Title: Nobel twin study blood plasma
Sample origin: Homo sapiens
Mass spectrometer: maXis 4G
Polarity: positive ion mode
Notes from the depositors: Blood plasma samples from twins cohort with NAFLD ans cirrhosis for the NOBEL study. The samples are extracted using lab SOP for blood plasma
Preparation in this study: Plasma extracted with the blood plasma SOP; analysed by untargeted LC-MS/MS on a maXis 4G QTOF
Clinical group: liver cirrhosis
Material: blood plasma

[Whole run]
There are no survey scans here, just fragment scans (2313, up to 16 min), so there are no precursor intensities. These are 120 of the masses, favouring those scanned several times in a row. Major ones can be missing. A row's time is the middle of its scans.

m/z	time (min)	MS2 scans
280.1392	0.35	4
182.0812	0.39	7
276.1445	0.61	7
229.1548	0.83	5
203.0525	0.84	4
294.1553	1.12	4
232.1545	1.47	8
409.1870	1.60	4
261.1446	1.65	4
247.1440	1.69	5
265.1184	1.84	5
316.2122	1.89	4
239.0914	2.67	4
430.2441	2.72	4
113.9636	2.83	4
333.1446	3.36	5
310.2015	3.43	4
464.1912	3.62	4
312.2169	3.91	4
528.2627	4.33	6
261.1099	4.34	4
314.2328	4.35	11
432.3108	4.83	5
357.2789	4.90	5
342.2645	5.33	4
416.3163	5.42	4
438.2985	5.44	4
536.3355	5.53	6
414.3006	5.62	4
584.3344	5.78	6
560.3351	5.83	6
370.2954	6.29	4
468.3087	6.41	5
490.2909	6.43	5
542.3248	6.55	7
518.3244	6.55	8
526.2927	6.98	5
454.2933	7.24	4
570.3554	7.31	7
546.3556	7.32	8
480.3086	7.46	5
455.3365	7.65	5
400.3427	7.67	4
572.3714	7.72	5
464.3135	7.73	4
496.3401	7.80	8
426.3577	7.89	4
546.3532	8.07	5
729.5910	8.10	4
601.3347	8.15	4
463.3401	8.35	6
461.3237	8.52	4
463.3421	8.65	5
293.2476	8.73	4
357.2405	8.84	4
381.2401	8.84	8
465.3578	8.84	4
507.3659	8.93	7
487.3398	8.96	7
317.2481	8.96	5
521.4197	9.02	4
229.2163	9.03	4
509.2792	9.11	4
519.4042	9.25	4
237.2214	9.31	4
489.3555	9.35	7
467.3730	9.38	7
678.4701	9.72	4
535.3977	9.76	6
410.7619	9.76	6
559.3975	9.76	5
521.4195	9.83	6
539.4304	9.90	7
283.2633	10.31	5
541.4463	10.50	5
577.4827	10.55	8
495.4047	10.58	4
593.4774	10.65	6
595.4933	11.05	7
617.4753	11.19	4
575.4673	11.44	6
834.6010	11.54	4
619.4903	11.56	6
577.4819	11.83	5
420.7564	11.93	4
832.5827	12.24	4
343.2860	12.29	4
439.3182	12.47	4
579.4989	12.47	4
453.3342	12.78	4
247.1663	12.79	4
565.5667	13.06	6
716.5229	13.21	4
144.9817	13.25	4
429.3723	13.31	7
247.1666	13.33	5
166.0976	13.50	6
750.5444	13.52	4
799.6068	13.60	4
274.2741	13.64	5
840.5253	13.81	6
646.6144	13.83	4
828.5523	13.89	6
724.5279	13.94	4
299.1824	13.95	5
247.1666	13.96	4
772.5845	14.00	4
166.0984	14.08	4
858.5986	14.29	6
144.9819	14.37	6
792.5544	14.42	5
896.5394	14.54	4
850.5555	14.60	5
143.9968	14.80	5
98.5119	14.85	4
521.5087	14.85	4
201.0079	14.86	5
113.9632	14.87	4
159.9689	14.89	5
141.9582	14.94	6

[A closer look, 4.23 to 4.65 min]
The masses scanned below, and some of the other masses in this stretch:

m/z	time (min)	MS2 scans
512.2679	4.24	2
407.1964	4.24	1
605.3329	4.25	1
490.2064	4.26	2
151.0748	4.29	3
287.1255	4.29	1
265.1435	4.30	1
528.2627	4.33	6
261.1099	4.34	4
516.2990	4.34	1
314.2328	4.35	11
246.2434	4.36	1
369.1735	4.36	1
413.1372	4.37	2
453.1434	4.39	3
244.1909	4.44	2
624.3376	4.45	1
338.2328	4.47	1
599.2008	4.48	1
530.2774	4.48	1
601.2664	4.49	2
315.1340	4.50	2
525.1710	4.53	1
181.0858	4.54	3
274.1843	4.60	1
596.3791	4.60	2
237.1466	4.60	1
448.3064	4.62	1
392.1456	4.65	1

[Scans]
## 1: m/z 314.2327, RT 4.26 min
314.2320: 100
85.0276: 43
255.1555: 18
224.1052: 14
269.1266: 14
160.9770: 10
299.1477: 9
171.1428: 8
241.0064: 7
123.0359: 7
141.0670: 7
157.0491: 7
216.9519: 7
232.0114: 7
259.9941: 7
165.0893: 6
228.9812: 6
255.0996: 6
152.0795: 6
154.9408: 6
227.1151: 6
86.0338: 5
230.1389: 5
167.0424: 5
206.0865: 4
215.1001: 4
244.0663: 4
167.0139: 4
Best ion formula, uncertain: C17H32NO4+.

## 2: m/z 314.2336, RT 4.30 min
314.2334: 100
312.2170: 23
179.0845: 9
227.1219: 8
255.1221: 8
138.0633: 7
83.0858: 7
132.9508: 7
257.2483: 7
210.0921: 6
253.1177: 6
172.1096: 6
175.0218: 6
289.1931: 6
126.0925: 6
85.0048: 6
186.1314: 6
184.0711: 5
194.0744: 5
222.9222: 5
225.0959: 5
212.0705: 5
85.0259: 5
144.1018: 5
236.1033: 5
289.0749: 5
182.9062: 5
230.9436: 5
Composition C17H32NO4+; not identified further. A better scan would help confirm this.

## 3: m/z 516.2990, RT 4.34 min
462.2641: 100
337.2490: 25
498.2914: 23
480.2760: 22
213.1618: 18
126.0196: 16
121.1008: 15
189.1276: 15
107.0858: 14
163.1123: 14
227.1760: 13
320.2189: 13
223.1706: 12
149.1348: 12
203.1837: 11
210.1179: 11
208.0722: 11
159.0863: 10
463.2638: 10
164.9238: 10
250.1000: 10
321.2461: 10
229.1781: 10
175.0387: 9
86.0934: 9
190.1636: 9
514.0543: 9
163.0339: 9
C26H46NO7S+; most likely C26H45NO7S as [M+H]+. No structure assigned. Class: Steroids and steroid derivatives.
Fragment ions: 480.2760 = C26H42NO5S+; 321.2461 = C17H37O3S+; 208.0722 = C11H12O4+•; 189.1276 = C13H17O+; 175.0387 = C10H7O3+; 163.1123 = C11H15O+; 121.1008 = C9H13+; 107.0858 = C8H11+
Chance of each structure for C26H45NO7S [M+H]+: taurohyocholic acid, CC(CCC(=O)NCCS(=O)(=O)O)C1CCC2C3C(O)C(O)C4CC(O)CCC4(C)C3CCC12C 0.15; CC(CCC(=O)NCCS(=O)(=O)O)C1CCC2C3(O)CCC4CC(O)CCC4(C)C3CC(O)C12C 0.06; not listed 0.79

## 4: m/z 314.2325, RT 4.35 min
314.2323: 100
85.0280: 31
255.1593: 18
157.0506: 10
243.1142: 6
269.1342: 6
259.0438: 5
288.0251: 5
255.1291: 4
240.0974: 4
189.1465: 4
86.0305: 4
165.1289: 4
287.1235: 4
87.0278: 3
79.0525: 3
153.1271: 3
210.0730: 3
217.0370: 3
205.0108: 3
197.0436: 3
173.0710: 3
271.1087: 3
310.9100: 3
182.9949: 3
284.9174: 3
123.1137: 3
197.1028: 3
Composition C17H32NO4+; not identified further.

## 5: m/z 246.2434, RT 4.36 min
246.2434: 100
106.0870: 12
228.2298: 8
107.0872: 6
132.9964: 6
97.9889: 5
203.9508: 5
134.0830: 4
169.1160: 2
Best ion formula, uncertain: C14H32NO2+. A better scan would help confirm this.

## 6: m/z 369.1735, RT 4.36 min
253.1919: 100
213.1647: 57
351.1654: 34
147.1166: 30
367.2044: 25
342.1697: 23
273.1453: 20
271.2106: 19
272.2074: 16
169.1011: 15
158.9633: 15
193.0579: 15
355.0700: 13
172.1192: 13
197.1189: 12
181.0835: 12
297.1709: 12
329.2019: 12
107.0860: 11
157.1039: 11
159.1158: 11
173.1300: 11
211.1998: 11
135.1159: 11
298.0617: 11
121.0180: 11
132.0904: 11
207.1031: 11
Best ion formula, uncertain: C19H29O5S+. Much of the strong signal is not assigned to this ion.

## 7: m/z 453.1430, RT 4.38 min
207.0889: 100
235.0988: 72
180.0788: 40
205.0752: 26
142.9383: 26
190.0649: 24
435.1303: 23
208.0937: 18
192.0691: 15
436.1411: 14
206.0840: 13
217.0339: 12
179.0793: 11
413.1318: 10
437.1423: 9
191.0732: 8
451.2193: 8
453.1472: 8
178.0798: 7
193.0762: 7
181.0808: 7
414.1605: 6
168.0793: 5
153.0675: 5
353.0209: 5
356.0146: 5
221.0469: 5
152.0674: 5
Composition C22H22ClN6O3+; not identified further. A better scan would help confirm this.

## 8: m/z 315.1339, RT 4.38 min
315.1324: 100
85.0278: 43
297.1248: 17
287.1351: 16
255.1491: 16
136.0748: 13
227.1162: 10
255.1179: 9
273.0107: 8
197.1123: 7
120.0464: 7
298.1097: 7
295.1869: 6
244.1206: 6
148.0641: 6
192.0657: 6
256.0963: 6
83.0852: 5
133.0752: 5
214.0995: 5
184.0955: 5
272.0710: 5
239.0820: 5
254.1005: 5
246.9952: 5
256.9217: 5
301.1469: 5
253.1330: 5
Composition C17H19N2O4+; not identified further.

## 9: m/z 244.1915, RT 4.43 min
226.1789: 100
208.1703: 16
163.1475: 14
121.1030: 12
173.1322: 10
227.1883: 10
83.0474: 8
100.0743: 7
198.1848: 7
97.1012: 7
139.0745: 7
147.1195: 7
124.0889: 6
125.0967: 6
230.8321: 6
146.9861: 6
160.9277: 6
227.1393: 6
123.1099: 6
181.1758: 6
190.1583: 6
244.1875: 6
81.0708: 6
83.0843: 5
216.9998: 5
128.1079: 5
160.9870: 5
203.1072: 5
[M+H]+ of C13H25NO3; a weak lead is N-Undecanoylglycine, CCCCCCCCCCC(=O)NCC(=O)O or something close to it.
Fragment ions: 244.1875 = C13H26NO3+ precursor; 226.1789 = C13H24NO2+; 198.1848 = C12H24NO+; 190.1583 = C13H20N+; 173.1322 = C13H17+; 163.1475 = C12H19+; 125.0967 = C8H13O+; 97.1012 = C7H13+

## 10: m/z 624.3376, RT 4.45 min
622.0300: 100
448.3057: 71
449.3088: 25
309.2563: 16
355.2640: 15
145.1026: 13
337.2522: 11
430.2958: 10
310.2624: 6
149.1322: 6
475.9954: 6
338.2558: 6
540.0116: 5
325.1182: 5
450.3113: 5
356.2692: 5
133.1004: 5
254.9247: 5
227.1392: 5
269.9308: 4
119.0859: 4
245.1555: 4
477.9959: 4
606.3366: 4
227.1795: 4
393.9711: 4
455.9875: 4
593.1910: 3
C32H50NO11+; most likely C32H49NO11 as [M+H]+. No structure assigned.

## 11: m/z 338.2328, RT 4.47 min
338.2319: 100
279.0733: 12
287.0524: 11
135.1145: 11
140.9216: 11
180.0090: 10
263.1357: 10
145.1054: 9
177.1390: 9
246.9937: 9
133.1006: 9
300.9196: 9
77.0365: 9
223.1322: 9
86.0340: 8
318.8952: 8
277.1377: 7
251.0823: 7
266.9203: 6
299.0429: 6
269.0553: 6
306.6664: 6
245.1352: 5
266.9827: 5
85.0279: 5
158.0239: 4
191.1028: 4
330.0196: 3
Best ion formula, uncertain: C19H32NO4+. A better scan would help confirm this.

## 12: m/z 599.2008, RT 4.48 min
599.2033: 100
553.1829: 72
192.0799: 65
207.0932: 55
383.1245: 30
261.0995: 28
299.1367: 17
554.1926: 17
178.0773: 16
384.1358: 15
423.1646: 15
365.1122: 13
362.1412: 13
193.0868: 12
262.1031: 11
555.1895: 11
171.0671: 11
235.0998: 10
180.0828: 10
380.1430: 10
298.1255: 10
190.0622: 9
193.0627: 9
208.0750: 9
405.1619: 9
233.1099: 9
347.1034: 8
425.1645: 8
C28H32ClN6O7+; most likely C28H31ClN6O7 as [M+H]+. No structure assigned. Class: Benzene and substituted derivatives.
Fragment ions: 599.2033 = C28H32ClN6O7+ precursor; 425.1645 = C27H24ClN3+•; 384.1358 = C22H23ClNO3+; 383.1245 = C19H24ClO6+; 362.1412 = C22H21ClN3+; 347.1034 = C19H20ClO4+; 298.1255 = C12H18N4O5+•; 261.0995 = C11H18ClN2O3+; 235.0998 = C13H16ClN2+; 208.0750 = C14H10NO+; 207.0932 = C13H16Cl+; 193.0627 = C8H14ClO3+; 192.0799 = C14H10N+; 190.0622 = C8H13ClNO2+; 178.0773 = C14H10+•
Chance of each structure for C28H31ClN6O7 [M+H]+: losartan n2-glucuronide, CCCCc1nc(Cl)c(CO)n1Cc1ccc(-c2ccccc2-c2nnn(C3OC(C(=O)O)C(O)C(O)C3O)n2)cc1 0.48; CCCCc1nc(Cl)c(COC2OC(C(=O)O)C(O)C(O)C2O)n1Cc1ccc(-c2ccccc2-c2nn[nH]n2)cc1 0.07; CCCCc1nc(Cl)c(CO)n1Cc1ccc(-c2ccccc2-c2nnnn2C2OC(C(=O)O)C(O)C(O)C2O)cc1 0.05; not listed 0.40

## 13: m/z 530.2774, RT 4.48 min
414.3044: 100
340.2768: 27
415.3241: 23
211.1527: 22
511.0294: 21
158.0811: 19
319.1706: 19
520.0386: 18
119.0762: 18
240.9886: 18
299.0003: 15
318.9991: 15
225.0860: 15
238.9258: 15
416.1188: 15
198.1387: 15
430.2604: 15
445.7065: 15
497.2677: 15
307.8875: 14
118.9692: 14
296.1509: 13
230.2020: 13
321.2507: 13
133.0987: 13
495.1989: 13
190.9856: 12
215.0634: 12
Best ion formula, uncertain: C26H44NO8S+.

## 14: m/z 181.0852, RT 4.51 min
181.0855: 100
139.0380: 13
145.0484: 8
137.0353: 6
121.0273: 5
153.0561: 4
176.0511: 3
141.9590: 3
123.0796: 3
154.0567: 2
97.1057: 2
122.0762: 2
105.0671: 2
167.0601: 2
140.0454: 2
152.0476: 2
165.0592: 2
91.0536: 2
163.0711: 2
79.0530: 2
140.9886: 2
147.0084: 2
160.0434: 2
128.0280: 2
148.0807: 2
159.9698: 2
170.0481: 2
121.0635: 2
Composition C10H13O3+; not identified further. A better scan would help confirm this.

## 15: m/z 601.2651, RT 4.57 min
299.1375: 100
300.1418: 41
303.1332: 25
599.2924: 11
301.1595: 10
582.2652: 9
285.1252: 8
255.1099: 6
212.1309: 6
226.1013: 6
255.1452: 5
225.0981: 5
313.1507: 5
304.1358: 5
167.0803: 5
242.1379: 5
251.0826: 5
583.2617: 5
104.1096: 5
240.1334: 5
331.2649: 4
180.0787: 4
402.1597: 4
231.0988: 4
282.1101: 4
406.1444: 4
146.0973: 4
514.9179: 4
Best ion formula, uncertain: C33H37N4O7+. Class: Tetrapyrroles and derivatives.
Fragment ions: 313.1507 = C13H21N4O5+; 303.1332 = C16H19N2O4+; 299.1375 = C17H19N2O3+; 255.1452 = C11H19N4O3+; 242.1379 = C12H20NO4+; 240.1334 = C11H18N3O3+; 225.0981 = C9H13N4O3+; 167.0803 = C8H11N2O2+

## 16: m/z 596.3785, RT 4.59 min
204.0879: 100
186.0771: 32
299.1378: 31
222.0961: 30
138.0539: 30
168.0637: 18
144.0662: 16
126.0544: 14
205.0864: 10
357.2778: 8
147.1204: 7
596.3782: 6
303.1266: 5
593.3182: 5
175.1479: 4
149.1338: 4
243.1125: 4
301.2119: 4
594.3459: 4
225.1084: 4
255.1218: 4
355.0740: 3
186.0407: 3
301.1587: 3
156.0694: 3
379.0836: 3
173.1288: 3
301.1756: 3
Best ion formula, uncertain: C32H54NO9+. A better scan would help confirm this.

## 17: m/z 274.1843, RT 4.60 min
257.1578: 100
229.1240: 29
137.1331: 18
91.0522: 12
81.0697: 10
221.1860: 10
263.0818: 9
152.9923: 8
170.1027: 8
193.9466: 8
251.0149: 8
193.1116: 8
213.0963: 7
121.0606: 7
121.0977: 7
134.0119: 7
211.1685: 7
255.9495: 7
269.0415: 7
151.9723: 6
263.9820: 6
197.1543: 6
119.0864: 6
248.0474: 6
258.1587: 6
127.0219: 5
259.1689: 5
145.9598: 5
Best ion formula, uncertain: C14H28NO2S+. A better scan would help confirm this.

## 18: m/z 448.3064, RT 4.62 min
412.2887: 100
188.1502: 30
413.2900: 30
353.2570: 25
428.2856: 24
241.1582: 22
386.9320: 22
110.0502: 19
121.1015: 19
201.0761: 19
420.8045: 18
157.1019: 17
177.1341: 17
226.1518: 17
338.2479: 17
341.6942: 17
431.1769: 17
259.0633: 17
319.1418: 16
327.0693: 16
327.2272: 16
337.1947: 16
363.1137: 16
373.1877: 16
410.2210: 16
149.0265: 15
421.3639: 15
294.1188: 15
Best ion formula, uncertain: C26H42NO5+. Much of the strong signal is not assigned to this ion.

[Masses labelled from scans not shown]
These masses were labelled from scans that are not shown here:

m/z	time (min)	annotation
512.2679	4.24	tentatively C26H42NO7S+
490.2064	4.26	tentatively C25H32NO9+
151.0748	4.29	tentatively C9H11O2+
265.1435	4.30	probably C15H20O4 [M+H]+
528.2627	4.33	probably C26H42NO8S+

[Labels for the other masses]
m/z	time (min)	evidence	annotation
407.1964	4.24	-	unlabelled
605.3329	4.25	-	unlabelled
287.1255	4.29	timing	probably [M+Na]+ of the molecule that gives 265.1435 (C15H20O4)
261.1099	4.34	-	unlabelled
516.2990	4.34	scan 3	probably C26H45NO7S [M+H]+
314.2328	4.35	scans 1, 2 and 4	tentatively C17H32NO4+
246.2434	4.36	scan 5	tentatively C14H32NO2+
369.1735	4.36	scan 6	tentatively C19H29O5S+ (the spectrum may be mixed)
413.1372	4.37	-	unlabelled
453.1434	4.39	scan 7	probably C22H22ClN6O3+
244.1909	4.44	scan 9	tentatively N-Undecanoylglycine or an isomer, C13H25NO3 [M+H]+
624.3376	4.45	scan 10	probably C32H49NO11 [M+H]+
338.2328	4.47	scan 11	tentatively C19H32NO4+
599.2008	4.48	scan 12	probably C28H31ClN6O7 [M+H]+
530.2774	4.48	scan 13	tentatively C26H44NO8S+
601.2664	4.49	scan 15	tentatively C33H37N4O7+
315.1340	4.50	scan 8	probably C17H19N2O4+
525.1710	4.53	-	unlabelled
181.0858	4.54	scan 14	probably C10H13O3+
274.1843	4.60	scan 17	tentatively C14H28NO2S+
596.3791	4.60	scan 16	tentatively C32H54NO9+
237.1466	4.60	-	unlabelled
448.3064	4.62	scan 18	tentatively C26H42NO5+ (the spectrum may be mixed)
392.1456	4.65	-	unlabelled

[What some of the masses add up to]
- At 4.30 min, 2 masses probably come from one molecule, C15H20O4: 265.1435 [M+H]+ and 287.1255 [M+Na]+.